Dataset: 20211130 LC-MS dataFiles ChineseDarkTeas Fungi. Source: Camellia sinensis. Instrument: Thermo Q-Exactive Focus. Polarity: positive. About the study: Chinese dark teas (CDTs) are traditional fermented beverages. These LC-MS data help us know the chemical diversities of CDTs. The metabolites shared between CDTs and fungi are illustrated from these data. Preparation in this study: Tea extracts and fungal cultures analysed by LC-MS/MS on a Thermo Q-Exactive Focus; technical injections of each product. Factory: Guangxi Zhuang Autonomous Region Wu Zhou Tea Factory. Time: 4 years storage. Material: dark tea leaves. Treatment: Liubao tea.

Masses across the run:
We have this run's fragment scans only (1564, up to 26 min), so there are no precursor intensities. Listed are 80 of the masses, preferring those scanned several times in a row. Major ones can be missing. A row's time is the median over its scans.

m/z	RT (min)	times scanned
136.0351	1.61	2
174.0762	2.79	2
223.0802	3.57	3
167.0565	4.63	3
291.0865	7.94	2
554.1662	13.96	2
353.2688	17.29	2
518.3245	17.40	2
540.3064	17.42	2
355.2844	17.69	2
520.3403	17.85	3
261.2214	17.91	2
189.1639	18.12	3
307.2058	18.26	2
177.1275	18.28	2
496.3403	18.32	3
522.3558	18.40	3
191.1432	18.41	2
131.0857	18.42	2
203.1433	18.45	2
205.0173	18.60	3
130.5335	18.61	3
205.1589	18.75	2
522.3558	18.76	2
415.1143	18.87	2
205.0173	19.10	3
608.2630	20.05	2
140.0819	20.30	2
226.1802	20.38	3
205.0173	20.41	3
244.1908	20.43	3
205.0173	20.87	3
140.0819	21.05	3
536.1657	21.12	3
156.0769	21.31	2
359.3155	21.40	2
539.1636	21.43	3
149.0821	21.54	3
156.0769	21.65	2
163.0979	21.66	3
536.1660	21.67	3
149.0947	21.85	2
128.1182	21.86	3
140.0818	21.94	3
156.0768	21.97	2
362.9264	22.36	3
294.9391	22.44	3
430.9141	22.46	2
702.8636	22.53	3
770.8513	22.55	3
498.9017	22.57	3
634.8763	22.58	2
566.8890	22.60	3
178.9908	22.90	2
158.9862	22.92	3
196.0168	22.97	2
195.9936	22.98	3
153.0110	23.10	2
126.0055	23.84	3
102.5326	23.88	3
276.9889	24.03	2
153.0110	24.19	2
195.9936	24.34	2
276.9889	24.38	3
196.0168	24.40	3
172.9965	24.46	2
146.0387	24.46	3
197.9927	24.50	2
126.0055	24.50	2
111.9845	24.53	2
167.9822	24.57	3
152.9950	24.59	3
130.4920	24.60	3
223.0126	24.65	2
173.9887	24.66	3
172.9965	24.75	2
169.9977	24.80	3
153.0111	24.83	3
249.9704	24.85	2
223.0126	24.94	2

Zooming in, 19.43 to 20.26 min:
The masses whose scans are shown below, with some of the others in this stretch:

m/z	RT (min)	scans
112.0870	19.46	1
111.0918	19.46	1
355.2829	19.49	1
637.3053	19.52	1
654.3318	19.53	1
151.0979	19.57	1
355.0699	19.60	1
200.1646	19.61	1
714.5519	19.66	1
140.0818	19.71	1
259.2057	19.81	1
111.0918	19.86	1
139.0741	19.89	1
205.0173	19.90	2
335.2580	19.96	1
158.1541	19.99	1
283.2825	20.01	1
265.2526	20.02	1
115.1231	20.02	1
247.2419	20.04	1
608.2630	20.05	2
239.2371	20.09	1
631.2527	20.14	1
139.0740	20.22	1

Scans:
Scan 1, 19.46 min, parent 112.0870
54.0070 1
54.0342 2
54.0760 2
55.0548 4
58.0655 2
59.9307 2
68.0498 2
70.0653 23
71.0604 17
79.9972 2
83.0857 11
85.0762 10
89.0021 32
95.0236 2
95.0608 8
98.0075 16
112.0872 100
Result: Composition C5H10N3+; not identified further.
Fragment ions:
- 54.0342 = C3H4N+ loss of C2H6N2
- 55.0548 = C4H7+ loss of CH3N3
- 58.0655 = C3H8N+ loss of C2H2N2
- 68.0498 = C4H6N+ loss of CH4N2
- 70.0653 = C4H8N+ loss of CH2N2
- 71.0604 = C3H7N2+ loss of C2H3N
- 85.0762 = C4H9N2+ loss of HCN
- 95.0608 = C5H7N2+ loss of NH3
- 112.0872 = C5H10N3+ (precursor)

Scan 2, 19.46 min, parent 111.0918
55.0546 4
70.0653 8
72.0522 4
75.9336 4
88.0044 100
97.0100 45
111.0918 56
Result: Best ion formula, uncertain: C6H11N2+. Some main peaks are unassigned, so the spectrum may be mixed.

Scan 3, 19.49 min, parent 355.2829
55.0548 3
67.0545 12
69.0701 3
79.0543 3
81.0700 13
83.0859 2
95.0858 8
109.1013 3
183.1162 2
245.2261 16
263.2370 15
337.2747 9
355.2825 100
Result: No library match. Formula: undetermined. Small ions: 109.1013 C8H13+, 95.0858 C7H11+, 83.0859 C6H11+, 81.0700 C6H9+, 79.0543 C6H7+, 69.0701 C5H9+, 67.0545 C5H7+, 55.0548 C4H7+.

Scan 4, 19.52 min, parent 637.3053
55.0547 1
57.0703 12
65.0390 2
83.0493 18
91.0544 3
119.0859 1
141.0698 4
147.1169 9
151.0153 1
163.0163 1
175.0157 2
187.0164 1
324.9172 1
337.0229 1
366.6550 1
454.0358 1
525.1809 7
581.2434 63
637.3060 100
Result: Best ion formula, uncertain: C33H51O8P2+. Another ion of the same compound would help confirm this.
Fragment ions:
- 57.0703 = C4H9+
- 83.0493 = C5H7O+
- 91.0544 = C7H7+
- 141.0698 = C11H9+
- 147.1169 = C11H15+
- 525.1809 = C25H35O8P2+ loss of C8H16
- 581.2434 = C29H43O8P2+ loss of C4H8
- 637.3060 = C33H51O8P2+ (precursor)

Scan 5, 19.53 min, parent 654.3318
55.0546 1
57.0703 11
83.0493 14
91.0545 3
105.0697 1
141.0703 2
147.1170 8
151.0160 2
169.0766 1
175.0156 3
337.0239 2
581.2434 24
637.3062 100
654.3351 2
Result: Tentatively CC(C)(C)c1ccc(OP2(=O)OCC3(CO2)COP(=O)(Oc2ccc(C(C)(C)C)cc2C(C)(C)C)OC3)c(C(C)(C)C)c1 (C33H50O8P2, [M+NH4]+).
Fragment ions:
- 57.0703 = C4H9+
- 83.0493 = C5H7O+
- 147.1170 = C11H15+
- 581.2434 = C29H43O8P2+ loss of C4H11N
- 637.3062 = C33H51O8P2+ loss of NH3
- 654.3351 = C33H54NO8P2+ (precursor)
Possible structures for C33H50O8P2 [M+NH4]+ (probability):
- CC(C)(C)c1ccc(OP2(=O)OCC3(CO2)COP(=O)(Oc2ccc(C(C)(C)C)cc2C(C)(C)C)OC3)c(C(C)(C)C)c1 (59%)
- not listed (41%)

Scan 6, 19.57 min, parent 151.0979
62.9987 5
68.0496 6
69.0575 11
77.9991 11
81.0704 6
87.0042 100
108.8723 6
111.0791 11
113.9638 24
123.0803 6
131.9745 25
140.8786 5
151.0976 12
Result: Composition C7H11N4+; not identified further. This scan alone may not settle the call. Some main peaks are unassigned, so the spectrum may be mixed.

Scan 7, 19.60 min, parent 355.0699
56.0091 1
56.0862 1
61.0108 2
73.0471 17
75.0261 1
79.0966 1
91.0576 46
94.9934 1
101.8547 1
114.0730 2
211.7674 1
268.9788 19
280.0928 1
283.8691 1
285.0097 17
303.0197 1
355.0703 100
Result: Likely siloxane background ion.

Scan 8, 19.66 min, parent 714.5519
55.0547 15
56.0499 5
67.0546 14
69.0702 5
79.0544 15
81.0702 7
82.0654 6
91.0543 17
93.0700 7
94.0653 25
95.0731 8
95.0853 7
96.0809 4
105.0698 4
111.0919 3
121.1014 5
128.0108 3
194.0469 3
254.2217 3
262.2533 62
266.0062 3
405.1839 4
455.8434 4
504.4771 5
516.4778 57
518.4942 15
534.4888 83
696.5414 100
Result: A weak lead: HexCer 34:2;O3, C40H75NO9, [M+H]+.
Fragment ions:
- 55.0547 = C4H7+
- 56.0499 = C3H6N+
- 67.0546 = C5H7+
- 69.0702 = C5H9+
- 79.0544 = C6H7+
- 81.0702 = C6H9+
- 82.0654 = C5H8N+
- 91.0543 = C7H7+
- 93.0700 = C7H9+
- 94.0653 = C6H8N+
- 95.0853 = C7H11+
- 96.0809 = C6H10N+
- 105.0698 = C8H9+
- 121.1014 = C9H13+
- 262.2533 = C18H32N+
- 504.4771 = C33H62NO2+
- 516.4778 = C34H62NO2+ loss of C6H14O7
- 518.4942 = C34H64NO2+ loss of C6H12O7
- 534.4888 = C34H64NO3+ loss of C6H12O6
- 696.5414 = C40H74NO8+ loss of H2O

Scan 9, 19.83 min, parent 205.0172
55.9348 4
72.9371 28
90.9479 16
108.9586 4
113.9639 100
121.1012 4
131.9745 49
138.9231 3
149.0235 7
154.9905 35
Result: Likely inorganic or metal-containing ion.

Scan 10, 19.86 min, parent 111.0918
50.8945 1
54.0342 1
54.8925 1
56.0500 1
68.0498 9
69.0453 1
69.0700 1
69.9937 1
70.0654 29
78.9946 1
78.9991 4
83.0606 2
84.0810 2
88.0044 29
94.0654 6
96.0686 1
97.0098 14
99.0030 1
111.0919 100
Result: Composition C6H11N2+; not identified further.

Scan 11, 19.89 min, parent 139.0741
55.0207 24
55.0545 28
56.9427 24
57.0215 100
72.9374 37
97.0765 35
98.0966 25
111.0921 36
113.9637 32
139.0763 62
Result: Best ion formula, uncertain: C8H11O2+.

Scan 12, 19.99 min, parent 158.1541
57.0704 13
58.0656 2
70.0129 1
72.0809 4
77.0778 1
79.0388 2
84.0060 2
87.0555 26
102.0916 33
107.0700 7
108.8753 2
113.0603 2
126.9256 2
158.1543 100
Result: C9H20NO+; most likely C9H19NO as [M+H]+. No structure assigned.
Fragment ions:
- 57.0704 = C4H9+ loss of C5H11NO
- 58.0656 = C3H8N+ loss of C6H12O
- 72.0809 = C4H10N+ loss of C5H10O
- 102.0916 = C5H12NO+ loss of C4H8
- 158.1543 = C9H20NO+ (precursor)

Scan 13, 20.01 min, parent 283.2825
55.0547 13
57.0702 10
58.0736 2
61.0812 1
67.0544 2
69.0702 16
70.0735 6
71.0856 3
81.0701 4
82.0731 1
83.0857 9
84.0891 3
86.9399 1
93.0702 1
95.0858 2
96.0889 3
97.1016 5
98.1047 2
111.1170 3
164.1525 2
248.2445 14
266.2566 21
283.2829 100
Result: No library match. Formula: undetermined. Precursor loses NH3 to 266.2566, H2O + NH3 to 248.2445. Small ions: 83.0857 C6H11+, 81.0701 C6H9+, 71.0856 C5H11+, 69.0702 C5H9+, 67.0544 C5H7+, 57.0702 C4H9+, 55.0547 C4H7+.

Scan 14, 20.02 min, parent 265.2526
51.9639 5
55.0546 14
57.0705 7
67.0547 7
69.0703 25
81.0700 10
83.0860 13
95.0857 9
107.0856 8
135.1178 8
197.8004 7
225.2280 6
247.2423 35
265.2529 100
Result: Composition C18H33O+; not identified further. This scan alone may not settle the call.
Fragment ions:
- 55.0546 = C4H7+
- 57.0705 = C4H9+
- 67.0547 = C5H7+ loss of C13H26O
- 69.0703 = C5H9+ loss of C13H24O
- 81.0700 = C6H9+ loss of C12H24O
- 83.0860 = C6H11+ loss of C12H22O
- 95.0857 = C7H11+ loss of C11H22O
- 107.0856 = C8H11+ loss of C10H22O
- 135.1178 = C10H15+ loss of C8H18O
- 247.2423 = C18H31+ loss of H2O
- 265.2529 = C18H33O+ (precursor)

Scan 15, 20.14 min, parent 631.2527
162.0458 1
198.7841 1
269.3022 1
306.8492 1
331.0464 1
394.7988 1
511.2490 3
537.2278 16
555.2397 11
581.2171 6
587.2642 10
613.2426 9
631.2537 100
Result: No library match. Candidate ion formulas, none certain: C36H39O10+ 0.66; C34H40NaO10+ 0.17. If right, neutral C36H38O10, [M+H]+. Under C36H39O10+: assigned product ions: 613.2426 C36H37O9+, 587.2642 C35H39O8+, 581.2171 C35H33O8+, 555.2397 C34H35O7+, 537.2278 C34H33O6+, 511.2490 C33H35O5+, 331.0464 C16H11O8+. Precursor loses H2O to 613.2426, CO2 to 587.2642.

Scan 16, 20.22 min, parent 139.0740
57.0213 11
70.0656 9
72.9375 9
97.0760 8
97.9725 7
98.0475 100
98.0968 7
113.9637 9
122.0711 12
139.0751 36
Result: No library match. Formula: undetermined. Small ions: 122.0711 C6H8N3+, 97.0760 C5H9N2+, 70.0656 C4H8N+.

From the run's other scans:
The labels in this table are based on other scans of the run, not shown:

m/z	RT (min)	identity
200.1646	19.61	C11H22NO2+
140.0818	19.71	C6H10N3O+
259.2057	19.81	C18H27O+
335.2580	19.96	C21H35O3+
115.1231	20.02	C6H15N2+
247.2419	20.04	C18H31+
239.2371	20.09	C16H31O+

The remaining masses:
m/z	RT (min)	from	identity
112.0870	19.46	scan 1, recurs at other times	C5H10N3+ (perhaps background, or a peak's tail)
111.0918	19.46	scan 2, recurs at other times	tentatively C6H11N2+ (the spectrum may be mixed) (perhaps background, or a peak's tail)
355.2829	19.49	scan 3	unknown
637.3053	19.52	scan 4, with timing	probably [M+H]+ of the molecule that gives 654.3318 (C33H50O8P2), usually a lab contaminant
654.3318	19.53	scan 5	tentatively CC(C)(C)c1ccc(OP2(=O)OCC3(CO2)COP(=O)(Oc2ccc(C(C)(C)C)cc2C(C)(C)C)OC3)c(C(C)(C)C)c1, C33H50O8P2 [M+NH4]+, usually a lab contaminant
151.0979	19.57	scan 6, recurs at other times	probably C7H11N4+ (the spectrum may be mixed) (perhaps background, or a peak's tail)
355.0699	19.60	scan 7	probably a siloxane background ion
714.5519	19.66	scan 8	tentatively HexCer 34:2;O3, C40H75NO9 [M+H]+
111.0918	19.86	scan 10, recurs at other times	probably C6H11N2+ (perhaps background, or a peak's tail)
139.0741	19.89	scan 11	tentatively C8H11O2+
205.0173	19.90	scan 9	probably an inorganic or metal-containing ion
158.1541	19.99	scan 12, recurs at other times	probably C9H19NO [M+H]+ (perhaps background, or a peak's tail)
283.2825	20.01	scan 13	unknown
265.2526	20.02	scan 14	probably C18H33O+
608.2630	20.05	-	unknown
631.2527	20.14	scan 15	unknown
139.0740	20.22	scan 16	unknown

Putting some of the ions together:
- At 19.53 min, 2 masses probably come from one molecule, tentatively CC(C)(C)c1ccc(OP2(=O)OCC3(CO2)COP(=O)(Oc2ccc(C(C)(C)C)cc2C(C)(C)C)OC3)c(C(C)(C)C)c1 (C33H50O8P2), usually a lab contaminant: 654.3318 [M+NH4]+ and 637.3053 [M+H]+.